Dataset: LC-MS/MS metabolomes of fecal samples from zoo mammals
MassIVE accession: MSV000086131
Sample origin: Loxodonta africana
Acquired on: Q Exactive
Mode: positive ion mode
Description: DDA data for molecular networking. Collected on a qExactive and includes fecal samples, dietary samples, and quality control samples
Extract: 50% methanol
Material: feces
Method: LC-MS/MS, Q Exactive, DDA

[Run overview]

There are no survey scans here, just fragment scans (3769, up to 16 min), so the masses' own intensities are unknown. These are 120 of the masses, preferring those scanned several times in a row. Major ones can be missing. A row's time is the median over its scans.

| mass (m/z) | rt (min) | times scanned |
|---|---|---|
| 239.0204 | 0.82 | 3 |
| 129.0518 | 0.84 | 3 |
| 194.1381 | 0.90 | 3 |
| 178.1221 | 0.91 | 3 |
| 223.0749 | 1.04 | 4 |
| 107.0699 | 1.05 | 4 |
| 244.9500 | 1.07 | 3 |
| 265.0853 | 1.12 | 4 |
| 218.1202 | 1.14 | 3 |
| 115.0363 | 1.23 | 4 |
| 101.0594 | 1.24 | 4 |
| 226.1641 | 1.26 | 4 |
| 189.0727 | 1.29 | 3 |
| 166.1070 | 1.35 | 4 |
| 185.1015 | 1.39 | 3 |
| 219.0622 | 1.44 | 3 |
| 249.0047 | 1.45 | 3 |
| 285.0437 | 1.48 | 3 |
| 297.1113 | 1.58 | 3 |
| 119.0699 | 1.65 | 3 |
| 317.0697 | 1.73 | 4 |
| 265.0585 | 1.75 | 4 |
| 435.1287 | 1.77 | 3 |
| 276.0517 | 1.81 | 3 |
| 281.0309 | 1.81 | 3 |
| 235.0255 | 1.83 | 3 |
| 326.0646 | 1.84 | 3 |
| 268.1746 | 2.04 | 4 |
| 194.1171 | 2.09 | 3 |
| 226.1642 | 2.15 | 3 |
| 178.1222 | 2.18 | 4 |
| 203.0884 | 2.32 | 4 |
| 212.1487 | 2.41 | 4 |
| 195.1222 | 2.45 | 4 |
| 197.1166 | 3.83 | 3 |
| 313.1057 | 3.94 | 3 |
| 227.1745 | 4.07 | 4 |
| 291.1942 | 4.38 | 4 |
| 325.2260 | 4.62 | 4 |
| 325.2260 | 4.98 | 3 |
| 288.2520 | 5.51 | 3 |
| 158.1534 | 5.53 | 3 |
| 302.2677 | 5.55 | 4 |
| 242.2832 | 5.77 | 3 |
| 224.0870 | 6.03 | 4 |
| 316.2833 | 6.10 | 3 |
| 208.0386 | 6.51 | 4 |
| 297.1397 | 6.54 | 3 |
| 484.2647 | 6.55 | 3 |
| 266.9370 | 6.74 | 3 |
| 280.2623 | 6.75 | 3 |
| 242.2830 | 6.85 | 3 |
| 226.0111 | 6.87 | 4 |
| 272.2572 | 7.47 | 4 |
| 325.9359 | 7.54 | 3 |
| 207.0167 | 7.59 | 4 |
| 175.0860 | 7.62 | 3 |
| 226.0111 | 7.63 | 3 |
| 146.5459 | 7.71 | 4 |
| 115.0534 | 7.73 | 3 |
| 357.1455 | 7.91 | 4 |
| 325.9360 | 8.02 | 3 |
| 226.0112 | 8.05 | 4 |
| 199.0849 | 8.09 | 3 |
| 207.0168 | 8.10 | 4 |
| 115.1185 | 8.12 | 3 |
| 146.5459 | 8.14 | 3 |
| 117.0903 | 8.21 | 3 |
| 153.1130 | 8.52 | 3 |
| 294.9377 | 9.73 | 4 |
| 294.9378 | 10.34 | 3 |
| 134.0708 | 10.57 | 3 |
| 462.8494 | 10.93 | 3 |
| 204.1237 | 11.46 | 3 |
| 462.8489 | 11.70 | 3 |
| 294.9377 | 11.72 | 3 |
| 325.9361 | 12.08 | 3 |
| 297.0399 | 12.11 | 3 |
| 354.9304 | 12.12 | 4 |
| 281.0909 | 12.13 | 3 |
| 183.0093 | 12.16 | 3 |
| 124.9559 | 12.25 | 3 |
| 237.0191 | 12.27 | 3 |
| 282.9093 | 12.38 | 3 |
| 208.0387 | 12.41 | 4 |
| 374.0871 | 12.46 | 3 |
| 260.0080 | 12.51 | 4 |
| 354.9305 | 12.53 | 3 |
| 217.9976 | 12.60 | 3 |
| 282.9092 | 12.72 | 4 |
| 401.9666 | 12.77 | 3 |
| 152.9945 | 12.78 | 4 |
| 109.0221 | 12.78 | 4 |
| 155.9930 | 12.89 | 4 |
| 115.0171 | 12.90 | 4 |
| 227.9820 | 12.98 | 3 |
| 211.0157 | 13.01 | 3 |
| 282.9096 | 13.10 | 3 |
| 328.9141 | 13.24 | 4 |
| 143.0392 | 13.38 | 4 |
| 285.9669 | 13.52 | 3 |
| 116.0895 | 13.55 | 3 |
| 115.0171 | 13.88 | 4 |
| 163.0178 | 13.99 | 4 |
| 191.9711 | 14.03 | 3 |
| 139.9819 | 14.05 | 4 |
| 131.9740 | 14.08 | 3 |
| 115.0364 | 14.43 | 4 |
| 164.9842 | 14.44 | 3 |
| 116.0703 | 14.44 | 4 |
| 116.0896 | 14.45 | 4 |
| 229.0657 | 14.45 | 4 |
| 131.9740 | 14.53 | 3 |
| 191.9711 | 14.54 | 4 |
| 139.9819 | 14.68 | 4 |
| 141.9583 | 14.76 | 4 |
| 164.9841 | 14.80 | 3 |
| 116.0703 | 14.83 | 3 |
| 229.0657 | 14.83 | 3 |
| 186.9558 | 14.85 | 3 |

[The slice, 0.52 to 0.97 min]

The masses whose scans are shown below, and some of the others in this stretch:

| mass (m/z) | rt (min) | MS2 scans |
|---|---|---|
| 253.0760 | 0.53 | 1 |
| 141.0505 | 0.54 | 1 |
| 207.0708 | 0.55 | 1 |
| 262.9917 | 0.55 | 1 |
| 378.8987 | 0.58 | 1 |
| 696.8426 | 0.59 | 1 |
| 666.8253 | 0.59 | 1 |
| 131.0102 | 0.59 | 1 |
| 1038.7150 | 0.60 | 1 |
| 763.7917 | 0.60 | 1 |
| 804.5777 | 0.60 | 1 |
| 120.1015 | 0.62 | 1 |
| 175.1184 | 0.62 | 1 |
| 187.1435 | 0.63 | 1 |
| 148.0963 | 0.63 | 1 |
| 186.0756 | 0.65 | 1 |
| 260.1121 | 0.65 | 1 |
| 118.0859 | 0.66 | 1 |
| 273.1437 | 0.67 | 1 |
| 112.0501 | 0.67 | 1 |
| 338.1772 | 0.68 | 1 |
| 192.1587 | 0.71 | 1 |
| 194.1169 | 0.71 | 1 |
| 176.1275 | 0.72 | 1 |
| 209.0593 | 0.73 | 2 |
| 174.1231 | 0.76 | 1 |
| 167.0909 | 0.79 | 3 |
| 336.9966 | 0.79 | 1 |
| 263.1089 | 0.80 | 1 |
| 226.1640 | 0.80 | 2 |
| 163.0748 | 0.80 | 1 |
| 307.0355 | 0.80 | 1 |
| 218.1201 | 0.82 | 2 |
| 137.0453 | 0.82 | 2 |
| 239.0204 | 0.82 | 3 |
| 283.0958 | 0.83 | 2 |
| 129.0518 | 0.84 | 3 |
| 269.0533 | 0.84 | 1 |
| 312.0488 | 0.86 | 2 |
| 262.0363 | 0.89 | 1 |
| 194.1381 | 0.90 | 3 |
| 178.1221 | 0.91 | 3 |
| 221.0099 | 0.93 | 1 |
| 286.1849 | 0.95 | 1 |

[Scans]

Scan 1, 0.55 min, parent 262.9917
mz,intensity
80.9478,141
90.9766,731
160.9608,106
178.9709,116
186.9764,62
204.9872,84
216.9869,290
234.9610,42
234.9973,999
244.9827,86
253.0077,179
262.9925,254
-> Reads as inorganic or metal-containing ion.

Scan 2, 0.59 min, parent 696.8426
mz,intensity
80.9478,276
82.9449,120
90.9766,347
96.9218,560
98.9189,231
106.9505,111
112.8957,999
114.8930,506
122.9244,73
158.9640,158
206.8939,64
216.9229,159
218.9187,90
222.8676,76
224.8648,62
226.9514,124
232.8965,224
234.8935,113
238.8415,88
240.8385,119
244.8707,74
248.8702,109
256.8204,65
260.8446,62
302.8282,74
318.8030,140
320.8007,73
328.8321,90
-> Reads as inorganic or metal-containing ion.

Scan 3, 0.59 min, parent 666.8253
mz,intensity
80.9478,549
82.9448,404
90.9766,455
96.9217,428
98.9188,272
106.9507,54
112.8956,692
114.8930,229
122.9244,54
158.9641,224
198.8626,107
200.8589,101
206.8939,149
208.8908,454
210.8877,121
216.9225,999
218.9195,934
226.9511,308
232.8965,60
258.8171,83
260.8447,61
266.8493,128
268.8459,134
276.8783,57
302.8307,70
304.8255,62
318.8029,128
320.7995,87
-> Reads as inorganic or metal-containing ion.

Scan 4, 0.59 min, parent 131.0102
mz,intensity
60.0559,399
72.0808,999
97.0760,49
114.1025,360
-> Unassigned.

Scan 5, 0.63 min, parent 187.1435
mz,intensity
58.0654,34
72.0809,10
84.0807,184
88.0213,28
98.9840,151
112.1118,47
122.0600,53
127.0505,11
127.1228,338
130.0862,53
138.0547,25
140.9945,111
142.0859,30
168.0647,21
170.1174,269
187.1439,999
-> C9H19N2O2+; most likely C9H18N2O2 as [M+H]+. No structure assigned. This scan alone may not settle the call.
Peaks:
- 58.0654 = C3H8N+
- 84.0807 = C5H10N+
- 112.1118 = C7H14N+
- 127.1228 = C7H15N2+
- 130.0862 = C6H12NO2+
- 142.0859 = C7H12NO2+
- 170.1174 = C9H16NO2+
- 187.1439 = C9H19N2O2+ precursor
Candidates for C9H18N2O2 [M+H]+, with the chance of each:
- 2-[1-(3-aminopropyl)pyrrolidin-2-yl]acetic acid, NCCCN1CCCC1CC(=O)O: 0.40
- not listed: 0.60

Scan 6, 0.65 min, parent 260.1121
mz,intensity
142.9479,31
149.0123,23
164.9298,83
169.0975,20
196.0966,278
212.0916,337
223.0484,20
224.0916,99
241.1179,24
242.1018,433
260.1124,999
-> C11H18NO6+; most likely C11H17NO6 as [M+H]+. No structure assigned. This scan alone may not settle the call.
Peaks:
- 196.0966 = C10H14NO3+
- 212.0916 = C10H14NO4+
- 224.0916 = C11H14NO4+
- 242.1018 = C11H16NO5+
- 260.1124 = C11H18NO6+ precursor

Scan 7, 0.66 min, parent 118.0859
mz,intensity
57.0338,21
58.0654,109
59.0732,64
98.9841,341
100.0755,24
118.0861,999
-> The ion is C5H12NO2+.

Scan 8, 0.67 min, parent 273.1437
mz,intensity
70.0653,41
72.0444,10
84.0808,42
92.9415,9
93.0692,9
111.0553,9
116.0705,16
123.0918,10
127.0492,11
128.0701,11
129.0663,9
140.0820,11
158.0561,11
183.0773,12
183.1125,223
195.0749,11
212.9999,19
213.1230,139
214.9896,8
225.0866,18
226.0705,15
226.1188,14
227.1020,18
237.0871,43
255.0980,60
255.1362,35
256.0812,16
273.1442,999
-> Ion formula probably C12H21N2O5+. This ion alone may not settle the call.
Peaks:
- 70.0653 = C4H8N+
- 72.0444 = C3H6NO+
- 84.0808 = C5H10N+
- 111.0553 = C5H7N2O+
- 116.0705 = C5H10NO2+
- 123.0918 = C7H11N2+
- 127.0492 = C5H7N2O2+
- 128.0701 = C6H10NO2+
- 129.0663 = C5H9N2O2+
- 183.0773 = C8H11N2O3+
- 183.1125 = C9H15N2O2+
- 213.1230 = C10H17N2O3+
- 225.0866 = C10H13N2O4+
- 227.1020 = C10H15N2O4+
- 273.1442 = C12H21N2O5+ precursor

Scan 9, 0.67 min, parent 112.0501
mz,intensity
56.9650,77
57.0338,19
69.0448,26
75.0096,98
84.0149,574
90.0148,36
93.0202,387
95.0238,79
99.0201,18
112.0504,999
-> C4H6N3O+; most likely C4H5N3O as [M+H]+. No structure assigned.

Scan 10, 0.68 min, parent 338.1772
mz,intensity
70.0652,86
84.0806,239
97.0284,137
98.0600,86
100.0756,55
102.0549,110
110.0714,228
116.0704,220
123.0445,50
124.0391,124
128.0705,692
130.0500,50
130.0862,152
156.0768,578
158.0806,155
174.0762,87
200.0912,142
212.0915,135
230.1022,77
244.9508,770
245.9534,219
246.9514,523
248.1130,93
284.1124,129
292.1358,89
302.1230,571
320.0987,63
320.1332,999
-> Small ions: 158.0806 C7H12NO3+, 130.0862 C6H12NO2+, 130.0500 C5H8NO3+, 128.0705 C6H10NO2+, 124.0391 C6H6NO2+, 123.0445 C7H7O2+, 116.0704 C5H10NO2+, 110.0714 C5H8N3+, 102.0549 C4H8NO2+, 100.0756 C5H10NO+, 98.0600 C5H8NO+, 97.0284 C5H5O2+, 84.0806 C5H10N+, 70.0652 C4H8N+. Possible markers: 110.0714 (histidine immonium), 84.0806 (lysine or pipecolate immonium).

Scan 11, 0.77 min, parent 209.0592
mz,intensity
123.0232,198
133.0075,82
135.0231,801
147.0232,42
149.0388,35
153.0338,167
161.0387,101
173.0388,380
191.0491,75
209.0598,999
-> Likely calcium adduct ion: CaC8H13N2O2+. This scan alone may not settle the call.

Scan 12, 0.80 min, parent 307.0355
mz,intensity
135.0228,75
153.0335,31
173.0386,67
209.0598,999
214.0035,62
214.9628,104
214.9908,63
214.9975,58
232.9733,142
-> Losses from the precursor: H3PO4 to 209.0598. Formula candidates: C15H12ClO5+ 0.08.

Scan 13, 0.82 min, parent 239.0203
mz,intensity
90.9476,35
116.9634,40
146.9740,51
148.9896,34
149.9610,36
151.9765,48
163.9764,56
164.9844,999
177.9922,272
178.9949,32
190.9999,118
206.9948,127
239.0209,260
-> Likely iron adduct ion: FeC6H15O6+.

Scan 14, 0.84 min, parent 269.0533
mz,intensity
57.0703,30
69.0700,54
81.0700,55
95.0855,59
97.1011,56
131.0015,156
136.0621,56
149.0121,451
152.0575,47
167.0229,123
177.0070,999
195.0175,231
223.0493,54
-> Reads as metal adduct ion.

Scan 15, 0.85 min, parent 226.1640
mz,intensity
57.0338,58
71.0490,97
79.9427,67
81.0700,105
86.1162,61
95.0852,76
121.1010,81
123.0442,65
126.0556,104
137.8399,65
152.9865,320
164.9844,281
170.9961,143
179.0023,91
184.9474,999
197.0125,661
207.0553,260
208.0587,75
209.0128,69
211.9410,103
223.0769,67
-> Small ions: 121.1010 C9H13+, 95.0852 C7H11+, 81.0700 C6H9+.

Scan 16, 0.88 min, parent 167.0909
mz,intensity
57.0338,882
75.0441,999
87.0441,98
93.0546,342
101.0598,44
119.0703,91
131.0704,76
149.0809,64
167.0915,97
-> Likely Diglycerol, OCC(O)COCC(O)CO (C6H14O5, [M+H]+).
Peaks:
- 57.0338 = C3H5O+
- 75.0441 = C3H7O2+
- 87.0441 = C4H7O2+
- 93.0546 = C3H9O3+
- 101.0598 = C5H9O2+
- 119.0703 = C5H11O3+
- 131.0704 = C6H11O3+
- 149.0809 = C6H13O4+
- 167.0915 = C6H15O5+ precursor
Candidates for C6H14O5 [M+H]+, with the chance of each:
- Diglycerol, OCC(O)COCC(O)CO: 0.74
- not listed: 0.26

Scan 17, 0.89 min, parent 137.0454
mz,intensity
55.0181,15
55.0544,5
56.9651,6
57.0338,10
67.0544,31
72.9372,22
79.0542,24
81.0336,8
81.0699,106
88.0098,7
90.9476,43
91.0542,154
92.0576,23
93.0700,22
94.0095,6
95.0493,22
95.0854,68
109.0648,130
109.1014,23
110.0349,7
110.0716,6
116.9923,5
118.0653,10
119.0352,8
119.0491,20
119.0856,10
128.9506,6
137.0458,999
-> The ion is C5H5N4O+.

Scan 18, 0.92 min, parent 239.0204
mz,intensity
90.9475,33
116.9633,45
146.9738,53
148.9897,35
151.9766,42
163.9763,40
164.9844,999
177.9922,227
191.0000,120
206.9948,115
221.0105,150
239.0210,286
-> Likely iron adduct ion: FeC6H15O6+.

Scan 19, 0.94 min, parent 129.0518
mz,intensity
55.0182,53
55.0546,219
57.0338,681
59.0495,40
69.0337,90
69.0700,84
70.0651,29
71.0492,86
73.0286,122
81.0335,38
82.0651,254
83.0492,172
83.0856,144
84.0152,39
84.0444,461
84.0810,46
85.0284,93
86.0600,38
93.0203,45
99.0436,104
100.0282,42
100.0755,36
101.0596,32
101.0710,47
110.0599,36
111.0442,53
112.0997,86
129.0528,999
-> Ion formula probably C4H10NaO3+.

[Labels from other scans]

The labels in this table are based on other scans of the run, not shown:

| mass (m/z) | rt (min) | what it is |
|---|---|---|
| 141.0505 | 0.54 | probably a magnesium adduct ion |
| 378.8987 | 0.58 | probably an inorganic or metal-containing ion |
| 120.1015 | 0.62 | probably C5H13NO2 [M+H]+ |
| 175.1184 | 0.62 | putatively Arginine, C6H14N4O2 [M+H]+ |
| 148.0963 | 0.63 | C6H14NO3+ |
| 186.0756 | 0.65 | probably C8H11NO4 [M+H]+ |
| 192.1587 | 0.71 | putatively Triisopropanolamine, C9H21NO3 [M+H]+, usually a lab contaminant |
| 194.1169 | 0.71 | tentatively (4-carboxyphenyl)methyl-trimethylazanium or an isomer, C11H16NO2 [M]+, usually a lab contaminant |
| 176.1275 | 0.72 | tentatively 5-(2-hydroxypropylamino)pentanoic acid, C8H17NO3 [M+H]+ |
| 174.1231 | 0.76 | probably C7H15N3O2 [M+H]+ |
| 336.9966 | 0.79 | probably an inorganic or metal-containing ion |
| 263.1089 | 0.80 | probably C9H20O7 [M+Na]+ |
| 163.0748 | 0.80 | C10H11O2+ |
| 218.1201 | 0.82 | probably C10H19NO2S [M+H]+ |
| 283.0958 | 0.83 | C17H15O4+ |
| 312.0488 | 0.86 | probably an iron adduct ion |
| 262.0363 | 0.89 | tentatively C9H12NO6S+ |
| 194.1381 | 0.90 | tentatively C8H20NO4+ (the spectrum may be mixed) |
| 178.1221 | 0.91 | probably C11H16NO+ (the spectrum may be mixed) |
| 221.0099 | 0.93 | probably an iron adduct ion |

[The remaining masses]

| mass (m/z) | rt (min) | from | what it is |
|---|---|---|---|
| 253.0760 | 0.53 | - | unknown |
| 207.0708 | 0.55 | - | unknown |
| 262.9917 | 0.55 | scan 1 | probably an inorganic or metal-containing ion |
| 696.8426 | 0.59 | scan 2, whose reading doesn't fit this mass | unknown |
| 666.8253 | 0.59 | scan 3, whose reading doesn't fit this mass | unknown |
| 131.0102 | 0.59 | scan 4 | unknown |
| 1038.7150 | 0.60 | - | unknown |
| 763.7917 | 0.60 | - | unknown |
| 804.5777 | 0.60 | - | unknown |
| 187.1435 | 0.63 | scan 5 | probably C9H18N2O2 [M+H]+ |
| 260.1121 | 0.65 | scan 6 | probably C11H17NO6 [M+H]+ |
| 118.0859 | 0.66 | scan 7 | probably C5H12NO2+ |
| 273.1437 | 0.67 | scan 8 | tentatively C12H21N2O5+ |
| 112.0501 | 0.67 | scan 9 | probably C4H5N3O [M+H]+ |
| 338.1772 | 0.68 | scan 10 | unknown |
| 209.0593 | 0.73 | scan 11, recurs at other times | probably a calcium adduct ion (perhaps background, or a peak's tail) |
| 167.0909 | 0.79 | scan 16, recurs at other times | likely Diglycerol, C6H14O5 [M+H]+ (perhaps background, or a peak's tail) |
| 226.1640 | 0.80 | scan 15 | unknown |
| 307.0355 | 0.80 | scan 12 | unknown |
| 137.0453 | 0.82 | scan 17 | probably C5H5N4O+ |
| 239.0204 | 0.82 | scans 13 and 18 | probably an iron adduct ion |
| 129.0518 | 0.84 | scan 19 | tentatively C4H10NaO3+ |
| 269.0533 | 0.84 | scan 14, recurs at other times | probably a metal adduct ion (perhaps background, or a peak's tail) |
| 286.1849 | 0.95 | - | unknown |